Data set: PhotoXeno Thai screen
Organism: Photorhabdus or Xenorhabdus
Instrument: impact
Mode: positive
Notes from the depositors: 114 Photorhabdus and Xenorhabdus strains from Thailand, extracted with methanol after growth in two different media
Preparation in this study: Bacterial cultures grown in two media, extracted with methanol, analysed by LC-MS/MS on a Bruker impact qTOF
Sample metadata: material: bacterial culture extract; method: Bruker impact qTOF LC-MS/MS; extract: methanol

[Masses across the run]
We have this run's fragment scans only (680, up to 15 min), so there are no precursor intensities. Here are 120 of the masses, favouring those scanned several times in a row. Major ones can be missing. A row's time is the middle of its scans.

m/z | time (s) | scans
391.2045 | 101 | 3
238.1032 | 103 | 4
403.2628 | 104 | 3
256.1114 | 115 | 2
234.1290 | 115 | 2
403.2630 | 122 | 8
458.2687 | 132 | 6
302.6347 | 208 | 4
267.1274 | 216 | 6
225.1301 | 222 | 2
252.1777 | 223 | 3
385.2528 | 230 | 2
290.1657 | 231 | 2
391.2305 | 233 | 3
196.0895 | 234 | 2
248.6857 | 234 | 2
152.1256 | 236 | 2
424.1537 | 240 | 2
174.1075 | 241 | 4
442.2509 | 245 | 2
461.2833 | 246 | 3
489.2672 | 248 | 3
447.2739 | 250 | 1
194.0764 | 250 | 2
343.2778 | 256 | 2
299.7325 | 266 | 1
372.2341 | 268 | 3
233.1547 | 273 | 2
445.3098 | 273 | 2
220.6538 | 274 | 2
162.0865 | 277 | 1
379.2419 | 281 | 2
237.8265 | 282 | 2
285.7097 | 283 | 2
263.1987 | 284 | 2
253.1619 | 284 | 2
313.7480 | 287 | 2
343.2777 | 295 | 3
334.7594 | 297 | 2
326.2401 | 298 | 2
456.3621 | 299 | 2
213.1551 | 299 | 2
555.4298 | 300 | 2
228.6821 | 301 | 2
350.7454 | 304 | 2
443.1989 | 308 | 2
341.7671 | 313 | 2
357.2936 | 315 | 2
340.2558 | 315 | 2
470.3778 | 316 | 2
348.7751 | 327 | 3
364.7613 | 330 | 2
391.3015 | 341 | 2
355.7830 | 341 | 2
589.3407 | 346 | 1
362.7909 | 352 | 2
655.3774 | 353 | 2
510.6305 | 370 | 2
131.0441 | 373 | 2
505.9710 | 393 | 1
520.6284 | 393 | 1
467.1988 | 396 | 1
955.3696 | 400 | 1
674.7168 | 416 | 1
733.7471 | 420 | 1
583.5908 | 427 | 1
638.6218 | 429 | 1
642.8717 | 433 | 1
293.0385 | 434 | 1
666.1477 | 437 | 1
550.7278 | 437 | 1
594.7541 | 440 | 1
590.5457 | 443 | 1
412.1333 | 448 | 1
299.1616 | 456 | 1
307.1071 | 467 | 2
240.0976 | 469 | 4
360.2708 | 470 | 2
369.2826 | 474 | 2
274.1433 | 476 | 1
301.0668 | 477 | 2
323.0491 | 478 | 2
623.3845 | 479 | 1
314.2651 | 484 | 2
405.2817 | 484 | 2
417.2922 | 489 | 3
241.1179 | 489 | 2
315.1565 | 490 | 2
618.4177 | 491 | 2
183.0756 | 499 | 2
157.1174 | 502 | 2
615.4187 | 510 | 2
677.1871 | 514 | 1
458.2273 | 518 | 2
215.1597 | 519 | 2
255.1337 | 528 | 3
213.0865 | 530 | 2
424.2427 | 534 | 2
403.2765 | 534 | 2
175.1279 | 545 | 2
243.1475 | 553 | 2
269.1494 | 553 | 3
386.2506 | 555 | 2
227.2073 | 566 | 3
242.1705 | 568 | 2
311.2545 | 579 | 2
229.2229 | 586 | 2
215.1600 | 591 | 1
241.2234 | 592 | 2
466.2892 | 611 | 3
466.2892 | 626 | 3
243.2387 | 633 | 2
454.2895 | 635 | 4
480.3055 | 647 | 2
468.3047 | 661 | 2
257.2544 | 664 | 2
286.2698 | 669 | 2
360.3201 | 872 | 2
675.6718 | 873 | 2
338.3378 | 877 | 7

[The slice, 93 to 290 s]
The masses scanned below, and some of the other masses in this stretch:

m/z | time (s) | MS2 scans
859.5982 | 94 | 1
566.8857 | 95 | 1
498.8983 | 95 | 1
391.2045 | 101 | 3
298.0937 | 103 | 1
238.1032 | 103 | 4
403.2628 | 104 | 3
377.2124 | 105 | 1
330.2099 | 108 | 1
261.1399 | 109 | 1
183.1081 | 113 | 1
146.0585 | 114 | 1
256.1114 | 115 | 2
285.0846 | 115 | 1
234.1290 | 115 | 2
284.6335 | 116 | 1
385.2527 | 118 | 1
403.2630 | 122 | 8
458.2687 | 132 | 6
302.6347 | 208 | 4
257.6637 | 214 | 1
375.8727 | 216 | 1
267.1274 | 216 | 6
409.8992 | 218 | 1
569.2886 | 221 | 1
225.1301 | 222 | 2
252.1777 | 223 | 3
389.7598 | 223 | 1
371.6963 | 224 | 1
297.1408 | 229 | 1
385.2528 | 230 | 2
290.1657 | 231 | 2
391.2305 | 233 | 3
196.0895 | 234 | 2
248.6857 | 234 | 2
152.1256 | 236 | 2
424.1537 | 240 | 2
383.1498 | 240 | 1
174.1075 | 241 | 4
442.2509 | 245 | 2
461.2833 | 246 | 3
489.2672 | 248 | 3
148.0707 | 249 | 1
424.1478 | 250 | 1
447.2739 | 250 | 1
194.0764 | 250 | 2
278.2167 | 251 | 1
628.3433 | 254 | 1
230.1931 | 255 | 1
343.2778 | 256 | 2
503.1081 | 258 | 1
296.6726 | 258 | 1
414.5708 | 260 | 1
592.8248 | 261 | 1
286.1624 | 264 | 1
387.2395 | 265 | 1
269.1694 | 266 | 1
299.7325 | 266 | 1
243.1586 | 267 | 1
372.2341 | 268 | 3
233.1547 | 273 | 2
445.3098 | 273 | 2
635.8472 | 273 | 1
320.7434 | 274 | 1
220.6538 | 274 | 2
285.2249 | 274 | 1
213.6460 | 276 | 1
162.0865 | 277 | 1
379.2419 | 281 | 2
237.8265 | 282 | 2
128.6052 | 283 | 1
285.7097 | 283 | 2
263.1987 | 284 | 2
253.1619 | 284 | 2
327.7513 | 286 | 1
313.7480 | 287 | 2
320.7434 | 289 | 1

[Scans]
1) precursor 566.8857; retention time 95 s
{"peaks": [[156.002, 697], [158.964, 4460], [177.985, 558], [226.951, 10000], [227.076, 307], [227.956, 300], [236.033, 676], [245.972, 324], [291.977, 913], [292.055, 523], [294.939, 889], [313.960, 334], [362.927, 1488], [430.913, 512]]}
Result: Reads as salt cluster ion. Estimated probability 0.80.

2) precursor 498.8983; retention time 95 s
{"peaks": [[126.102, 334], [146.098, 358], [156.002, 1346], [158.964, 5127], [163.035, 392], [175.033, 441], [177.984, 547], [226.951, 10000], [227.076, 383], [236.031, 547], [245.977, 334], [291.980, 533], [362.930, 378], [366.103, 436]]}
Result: Reads as salt cluster ion. This scan alone may not settle the call. Estimated probability 0.74.

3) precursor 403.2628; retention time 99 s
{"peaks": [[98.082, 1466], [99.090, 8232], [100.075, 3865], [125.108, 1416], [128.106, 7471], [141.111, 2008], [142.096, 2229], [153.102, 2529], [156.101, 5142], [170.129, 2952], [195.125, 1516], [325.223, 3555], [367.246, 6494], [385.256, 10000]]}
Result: Precursor loses H2O to 385.256, 2 H2O to 367.246. Small ions: 125.108 C7H13N2+, 99.090 C5H11N2+. Ranked ion formulas (unconfirmed): C17H35N6O5+ 0.33. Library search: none.

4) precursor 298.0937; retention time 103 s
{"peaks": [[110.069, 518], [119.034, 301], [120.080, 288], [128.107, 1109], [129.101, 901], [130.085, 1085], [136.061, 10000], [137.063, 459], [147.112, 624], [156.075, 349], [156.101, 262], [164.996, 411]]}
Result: Likely 5'-methylthioadenosine, CSCC1OC(n2cnc3c(N)ncnc32)C(O)C1O (C11H15N5O3S, [M+H]+). Estimated probability 0.78.
Peak formulas, by exact mass:
m/z 136.061 C5H6N5+ protonated adenine
m/z 130.085 C6H12NO2+
m/z 129.101 C6H13N2O+
m/z 128.107 C7H14NO+
m/z 110.069 C5H8N3+
Candidates for C11H15N5O3S [M+H]+, with the chance of each:
5'-methylthioadenosine, CSCC1OC(n2cnc3c(N)ncnc32)C(O)C1O, p=0.78
none of these, p=0.22

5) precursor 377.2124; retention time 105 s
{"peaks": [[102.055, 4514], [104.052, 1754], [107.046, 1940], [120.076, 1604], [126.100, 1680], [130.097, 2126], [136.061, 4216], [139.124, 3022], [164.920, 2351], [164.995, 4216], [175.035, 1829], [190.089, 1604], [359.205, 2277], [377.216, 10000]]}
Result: Precursor loses H2O to 359.205. Small ions: 139.124 C8H15N2+, 102.055 C4H8NO2+. Formula: undetermined. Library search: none.

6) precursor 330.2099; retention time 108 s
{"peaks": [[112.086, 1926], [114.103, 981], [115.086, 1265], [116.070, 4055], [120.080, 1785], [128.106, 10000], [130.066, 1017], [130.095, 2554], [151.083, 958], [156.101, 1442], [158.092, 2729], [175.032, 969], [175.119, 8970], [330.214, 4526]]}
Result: Likely formula C14H27N5O4 ([M+H]+, ion C14H28N5O4+). Estimated probability 0.79.
Peak formulas, by exact mass:
m/z 330.214 precursor
m/z 158.092 C6H12N3O2+
m/z 156.101 C8H14NO2+
m/z 130.095 C5H12N3O+
m/z 130.066 C9H8N+
m/z 128.106 C7H14NO+
m/z 120.080 C8H10N+
m/z 116.070 C5H10NO2+
m/z 115.086 C5H11N2O+
m/z 112.086 C5H10N3+

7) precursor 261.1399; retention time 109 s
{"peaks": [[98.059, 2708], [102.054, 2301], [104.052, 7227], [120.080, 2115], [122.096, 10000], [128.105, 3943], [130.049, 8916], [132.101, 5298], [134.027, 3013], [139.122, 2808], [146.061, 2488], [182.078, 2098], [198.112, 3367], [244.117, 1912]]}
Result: Formula: undetermined. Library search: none.

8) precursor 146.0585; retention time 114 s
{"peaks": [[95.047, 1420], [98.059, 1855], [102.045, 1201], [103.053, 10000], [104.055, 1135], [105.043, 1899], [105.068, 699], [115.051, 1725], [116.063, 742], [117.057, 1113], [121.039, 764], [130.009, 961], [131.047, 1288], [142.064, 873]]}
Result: Best ion formula, uncertain: C9H8NO+. Estimated probability 0.54.
Peak formulas, by exact mass:
m/z 103.053 C8H7+

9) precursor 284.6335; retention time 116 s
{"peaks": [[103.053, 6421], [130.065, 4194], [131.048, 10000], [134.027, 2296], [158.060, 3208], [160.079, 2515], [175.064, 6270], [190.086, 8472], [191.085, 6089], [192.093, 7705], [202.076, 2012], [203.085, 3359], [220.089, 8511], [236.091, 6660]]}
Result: Formula: undetermined. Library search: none.

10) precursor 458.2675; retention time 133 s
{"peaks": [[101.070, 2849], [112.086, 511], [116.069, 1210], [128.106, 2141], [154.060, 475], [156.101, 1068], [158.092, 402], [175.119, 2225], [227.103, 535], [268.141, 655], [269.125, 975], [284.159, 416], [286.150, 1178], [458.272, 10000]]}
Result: Likely formula C19H35N7O6 ([M+H]+, ion C19H36N7O6+). Estimated probability 0.99.
Peak formulas, by exact mass:
m/z 458.272 precursor
m/z 284.159 C13H22N3O4+
m/z 175.119 C6H15N4O2+
m/z 158.092 C6H12N3O2+
m/z 156.101 C8H14NO2+
m/z 154.060 C6H8N3O2+
m/z 128.106 C7H14NO+
m/z 116.069 C5H10NO2+
m/z 112.086 C5H10N3+
m/z 101.070 C4H9N2O+

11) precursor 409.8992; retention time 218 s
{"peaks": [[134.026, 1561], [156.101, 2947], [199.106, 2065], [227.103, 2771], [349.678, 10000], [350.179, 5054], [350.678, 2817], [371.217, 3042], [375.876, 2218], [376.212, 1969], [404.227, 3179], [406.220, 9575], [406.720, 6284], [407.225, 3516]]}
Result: Formula: undetermined. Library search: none.

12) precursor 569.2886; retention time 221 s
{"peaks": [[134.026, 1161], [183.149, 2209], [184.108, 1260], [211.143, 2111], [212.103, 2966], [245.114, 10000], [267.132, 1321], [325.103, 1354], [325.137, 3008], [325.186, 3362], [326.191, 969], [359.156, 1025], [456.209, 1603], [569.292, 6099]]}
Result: Likely formula C25H40N6O9 ([M+H]+, ion C25H41N6O9+). Estimated probability 0.96. Class: Peptidomimetics.
Peak formulas, by exact mass:
m/z 569.292 precursor
m/z 325.103 C14H17N2O7+
m/z 212.103 C9H14N3O3+
m/z 211.143 C11H19N2O2+
m/z 184.108 C8H14N3O2+
m/z 183.149 C10H19N2O+

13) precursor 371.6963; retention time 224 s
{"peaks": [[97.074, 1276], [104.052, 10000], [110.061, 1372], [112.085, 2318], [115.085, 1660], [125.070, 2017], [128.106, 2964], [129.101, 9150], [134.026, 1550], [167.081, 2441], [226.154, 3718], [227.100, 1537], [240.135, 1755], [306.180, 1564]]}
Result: Small ions: 115.085 C5H11N2O+. Formula: undetermined. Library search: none.

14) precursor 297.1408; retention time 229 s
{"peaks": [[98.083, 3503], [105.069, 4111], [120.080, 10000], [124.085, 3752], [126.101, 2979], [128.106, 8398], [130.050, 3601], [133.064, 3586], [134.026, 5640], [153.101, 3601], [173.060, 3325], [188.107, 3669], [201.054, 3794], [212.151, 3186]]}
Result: Formula: undetermined. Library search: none.

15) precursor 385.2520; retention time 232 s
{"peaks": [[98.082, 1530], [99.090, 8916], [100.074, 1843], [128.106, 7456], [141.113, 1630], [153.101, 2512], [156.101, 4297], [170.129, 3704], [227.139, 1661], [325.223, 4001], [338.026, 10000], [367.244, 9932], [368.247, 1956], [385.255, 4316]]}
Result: Likely formula C17H32N6O4 ([M+H]+, ion C17H33N6O4+). Estimated probability 0.95.
Peak formulas, by exact mass:
m/z 385.255 precursor
m/z 367.244 C17H31N6O3+
m/z 325.223 C16H29N4O3+
m/z 170.129 C8H16N3O+
m/z 156.101 C8H14NO2+
m/z 153.101 C8H13N2O+
m/z 141.113 C6H13N4+
m/z 128.106 C7H14NO+
m/z 100.074 C5H10NO+
m/z 99.090 C5H11N2+

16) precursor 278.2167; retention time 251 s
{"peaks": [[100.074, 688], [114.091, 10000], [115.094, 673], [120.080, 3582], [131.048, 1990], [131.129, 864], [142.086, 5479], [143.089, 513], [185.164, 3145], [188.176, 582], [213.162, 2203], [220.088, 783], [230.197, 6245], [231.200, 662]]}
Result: Small ions: 131.129 C5H15N4+. Ranked ion formulas (unconfirmed): C11H28N5O3+ 0.12. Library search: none.

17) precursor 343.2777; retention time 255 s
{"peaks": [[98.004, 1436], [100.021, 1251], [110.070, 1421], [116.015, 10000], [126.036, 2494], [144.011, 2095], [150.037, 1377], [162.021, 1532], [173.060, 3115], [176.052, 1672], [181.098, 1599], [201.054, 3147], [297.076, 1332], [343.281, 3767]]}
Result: Formula: undetermined. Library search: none.

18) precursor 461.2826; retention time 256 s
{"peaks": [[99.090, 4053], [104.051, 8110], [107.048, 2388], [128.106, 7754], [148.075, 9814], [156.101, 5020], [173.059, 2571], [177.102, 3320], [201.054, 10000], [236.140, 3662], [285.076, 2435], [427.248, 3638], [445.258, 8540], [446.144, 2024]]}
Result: Small ions: 99.090 C5H11N2+. Ranked ion formulas (unconfirmed): C26H41N2O3S+ 0.09. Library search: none.

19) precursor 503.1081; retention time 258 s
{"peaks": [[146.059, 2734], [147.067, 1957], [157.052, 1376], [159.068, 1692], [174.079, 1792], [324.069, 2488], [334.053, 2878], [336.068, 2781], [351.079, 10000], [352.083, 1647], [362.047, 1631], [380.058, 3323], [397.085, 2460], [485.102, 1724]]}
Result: Reads as metal adduct ion. Estimated probability 0.60.

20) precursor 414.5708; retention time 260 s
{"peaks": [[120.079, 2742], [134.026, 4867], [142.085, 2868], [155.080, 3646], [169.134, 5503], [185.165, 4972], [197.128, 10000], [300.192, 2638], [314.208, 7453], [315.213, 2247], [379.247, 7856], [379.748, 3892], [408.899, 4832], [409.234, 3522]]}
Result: Formula: undetermined. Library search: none.

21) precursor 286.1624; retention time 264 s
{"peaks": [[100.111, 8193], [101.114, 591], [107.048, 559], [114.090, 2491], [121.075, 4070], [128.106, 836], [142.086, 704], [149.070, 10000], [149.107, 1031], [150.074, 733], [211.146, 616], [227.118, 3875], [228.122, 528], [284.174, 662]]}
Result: Best ion formula, uncertain: C15H20N5O+. This scan alone may not settle the call. Estimated probability 0.77.
Peak formulas, by exact mass:
m/z 227.118 C14H15N2O+
m/z 149.107 C9H13N2+
m/z 149.070 C8H9N2O+
m/z 128.106 C7H14NO+
m/z 121.075 C7H9N2+
m/z 114.090 C6H12NO+
m/z 107.048 C7H7O+
m/z 100.111 C6H14N+

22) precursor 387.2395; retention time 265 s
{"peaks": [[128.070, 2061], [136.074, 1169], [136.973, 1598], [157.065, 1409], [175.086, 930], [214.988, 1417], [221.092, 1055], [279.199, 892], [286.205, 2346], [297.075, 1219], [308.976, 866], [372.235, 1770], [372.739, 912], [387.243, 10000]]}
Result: Formula: undetermined. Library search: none.

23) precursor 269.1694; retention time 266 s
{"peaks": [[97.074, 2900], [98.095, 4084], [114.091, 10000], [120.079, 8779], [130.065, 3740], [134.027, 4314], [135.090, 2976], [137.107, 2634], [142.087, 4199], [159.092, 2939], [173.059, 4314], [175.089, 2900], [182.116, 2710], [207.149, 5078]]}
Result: Small ions: 98.095 C6H12N+. Formula: undetermined. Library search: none.

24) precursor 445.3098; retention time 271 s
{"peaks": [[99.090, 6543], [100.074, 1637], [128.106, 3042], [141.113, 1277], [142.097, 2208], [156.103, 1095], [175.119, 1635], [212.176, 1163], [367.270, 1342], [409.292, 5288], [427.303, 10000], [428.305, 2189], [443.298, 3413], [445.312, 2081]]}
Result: Best ion formula, uncertain: C20H41N6O5+. Another ion of the same compound would help confirm this. Estimated probability 0.52.
Peak formulas, by exact mass:
m/z 445.312 precursor
m/z 427.303 C20H39N6O4+
m/z 409.292 C20H37N6O3+
m/z 367.270 C19H35N4O3+
m/z 175.119 C6H15N4O2+
m/z 156.103 C8H14NO2+
m/z 142.097 C6H12N3O+
m/z 141.113 C6H13N4+
m/z 128.106 C7H14NO+
m/z 100.074 C5H10NO+
m/z 99.090 C5H11N2+

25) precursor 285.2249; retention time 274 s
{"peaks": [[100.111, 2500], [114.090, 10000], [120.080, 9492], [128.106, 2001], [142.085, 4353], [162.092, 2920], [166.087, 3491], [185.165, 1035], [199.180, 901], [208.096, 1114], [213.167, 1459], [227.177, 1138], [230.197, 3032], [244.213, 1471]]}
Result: Small ions: 100.111 C6H14N+. Formula: undetermined. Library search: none.

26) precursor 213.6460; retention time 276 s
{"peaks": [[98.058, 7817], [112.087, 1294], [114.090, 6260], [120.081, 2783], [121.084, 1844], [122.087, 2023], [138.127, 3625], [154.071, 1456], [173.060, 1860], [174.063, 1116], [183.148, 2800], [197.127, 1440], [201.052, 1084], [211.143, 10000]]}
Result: Formula: undetermined. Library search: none.

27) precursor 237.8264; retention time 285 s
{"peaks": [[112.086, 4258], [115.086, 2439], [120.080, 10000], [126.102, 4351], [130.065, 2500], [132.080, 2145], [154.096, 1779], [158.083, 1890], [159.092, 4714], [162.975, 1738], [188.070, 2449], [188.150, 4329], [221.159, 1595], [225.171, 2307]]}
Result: Formula: undetermined. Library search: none.

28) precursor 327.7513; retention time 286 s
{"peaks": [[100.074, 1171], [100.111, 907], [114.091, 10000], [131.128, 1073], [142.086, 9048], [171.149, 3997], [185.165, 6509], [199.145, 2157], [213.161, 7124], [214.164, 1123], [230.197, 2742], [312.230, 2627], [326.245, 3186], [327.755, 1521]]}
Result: Small ions: 100.111 C6H14N+. Formula: undetermined. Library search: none.

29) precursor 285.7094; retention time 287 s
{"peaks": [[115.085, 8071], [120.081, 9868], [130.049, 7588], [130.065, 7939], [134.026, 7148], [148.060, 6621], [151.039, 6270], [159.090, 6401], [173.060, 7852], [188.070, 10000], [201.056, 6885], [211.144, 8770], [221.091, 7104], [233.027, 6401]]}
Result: Formula: undetermined. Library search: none.

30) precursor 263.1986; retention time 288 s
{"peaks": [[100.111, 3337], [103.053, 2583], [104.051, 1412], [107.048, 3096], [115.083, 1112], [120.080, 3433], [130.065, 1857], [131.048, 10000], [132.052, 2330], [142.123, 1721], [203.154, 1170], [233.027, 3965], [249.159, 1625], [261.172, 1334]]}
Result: Small ions: 100.111 C6H14N+. Formula: undetermined. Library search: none.

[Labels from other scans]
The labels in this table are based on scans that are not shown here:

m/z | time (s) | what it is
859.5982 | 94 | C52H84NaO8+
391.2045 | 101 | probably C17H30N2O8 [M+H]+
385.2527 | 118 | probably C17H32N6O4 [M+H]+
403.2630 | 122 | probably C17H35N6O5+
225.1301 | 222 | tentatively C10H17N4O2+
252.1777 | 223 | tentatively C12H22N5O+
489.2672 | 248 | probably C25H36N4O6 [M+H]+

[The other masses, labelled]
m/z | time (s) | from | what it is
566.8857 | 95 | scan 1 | probably a salt cluster ion
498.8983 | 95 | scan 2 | probably a salt cluster ion
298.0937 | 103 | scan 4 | likely 5'-methylthioadenosine, C11H15N5O3S [M+H]+
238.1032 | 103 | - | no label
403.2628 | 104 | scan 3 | no label
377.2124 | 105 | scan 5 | no label
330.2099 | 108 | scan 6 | probably C14H27N5O4 [M+H]+
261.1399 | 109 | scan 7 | no label
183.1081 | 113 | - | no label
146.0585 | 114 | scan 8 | tentatively C9H8NO+
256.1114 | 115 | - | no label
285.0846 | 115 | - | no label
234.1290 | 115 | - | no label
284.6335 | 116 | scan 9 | no label
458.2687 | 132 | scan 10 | probably C19H35N7O6 [M+H]+
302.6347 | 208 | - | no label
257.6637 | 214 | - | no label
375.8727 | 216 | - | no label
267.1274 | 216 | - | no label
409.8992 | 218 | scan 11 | no label
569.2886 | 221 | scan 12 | probably C25H40N6O9 [M+H]+
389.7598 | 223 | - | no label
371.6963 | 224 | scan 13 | no label
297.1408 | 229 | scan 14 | no label
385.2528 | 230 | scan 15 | probably C17H32N6O4 [M+H]+
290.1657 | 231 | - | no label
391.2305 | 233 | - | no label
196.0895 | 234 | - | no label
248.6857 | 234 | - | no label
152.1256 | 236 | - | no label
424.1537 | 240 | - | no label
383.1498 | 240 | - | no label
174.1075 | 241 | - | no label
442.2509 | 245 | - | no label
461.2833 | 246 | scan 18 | no label
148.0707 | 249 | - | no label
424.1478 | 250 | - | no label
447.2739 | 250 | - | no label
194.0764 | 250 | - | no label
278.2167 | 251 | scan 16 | no label
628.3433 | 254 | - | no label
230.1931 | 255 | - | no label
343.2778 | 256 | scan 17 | no label
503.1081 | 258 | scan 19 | probably a metal adduct ion
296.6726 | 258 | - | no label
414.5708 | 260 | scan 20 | no label
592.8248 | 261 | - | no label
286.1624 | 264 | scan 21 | tentatively C15H20N5O+
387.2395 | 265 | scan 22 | no label
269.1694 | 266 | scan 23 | no label
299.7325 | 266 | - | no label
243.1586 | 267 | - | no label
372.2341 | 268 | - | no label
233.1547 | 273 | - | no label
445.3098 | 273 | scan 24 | tentatively C20H41N6O5+
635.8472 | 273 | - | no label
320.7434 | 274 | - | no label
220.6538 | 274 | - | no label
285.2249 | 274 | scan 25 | no label
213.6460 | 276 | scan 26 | no label
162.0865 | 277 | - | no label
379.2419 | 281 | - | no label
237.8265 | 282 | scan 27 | no label
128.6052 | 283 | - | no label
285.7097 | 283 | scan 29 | no label
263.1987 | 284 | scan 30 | no label
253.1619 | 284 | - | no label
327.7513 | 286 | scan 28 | no label
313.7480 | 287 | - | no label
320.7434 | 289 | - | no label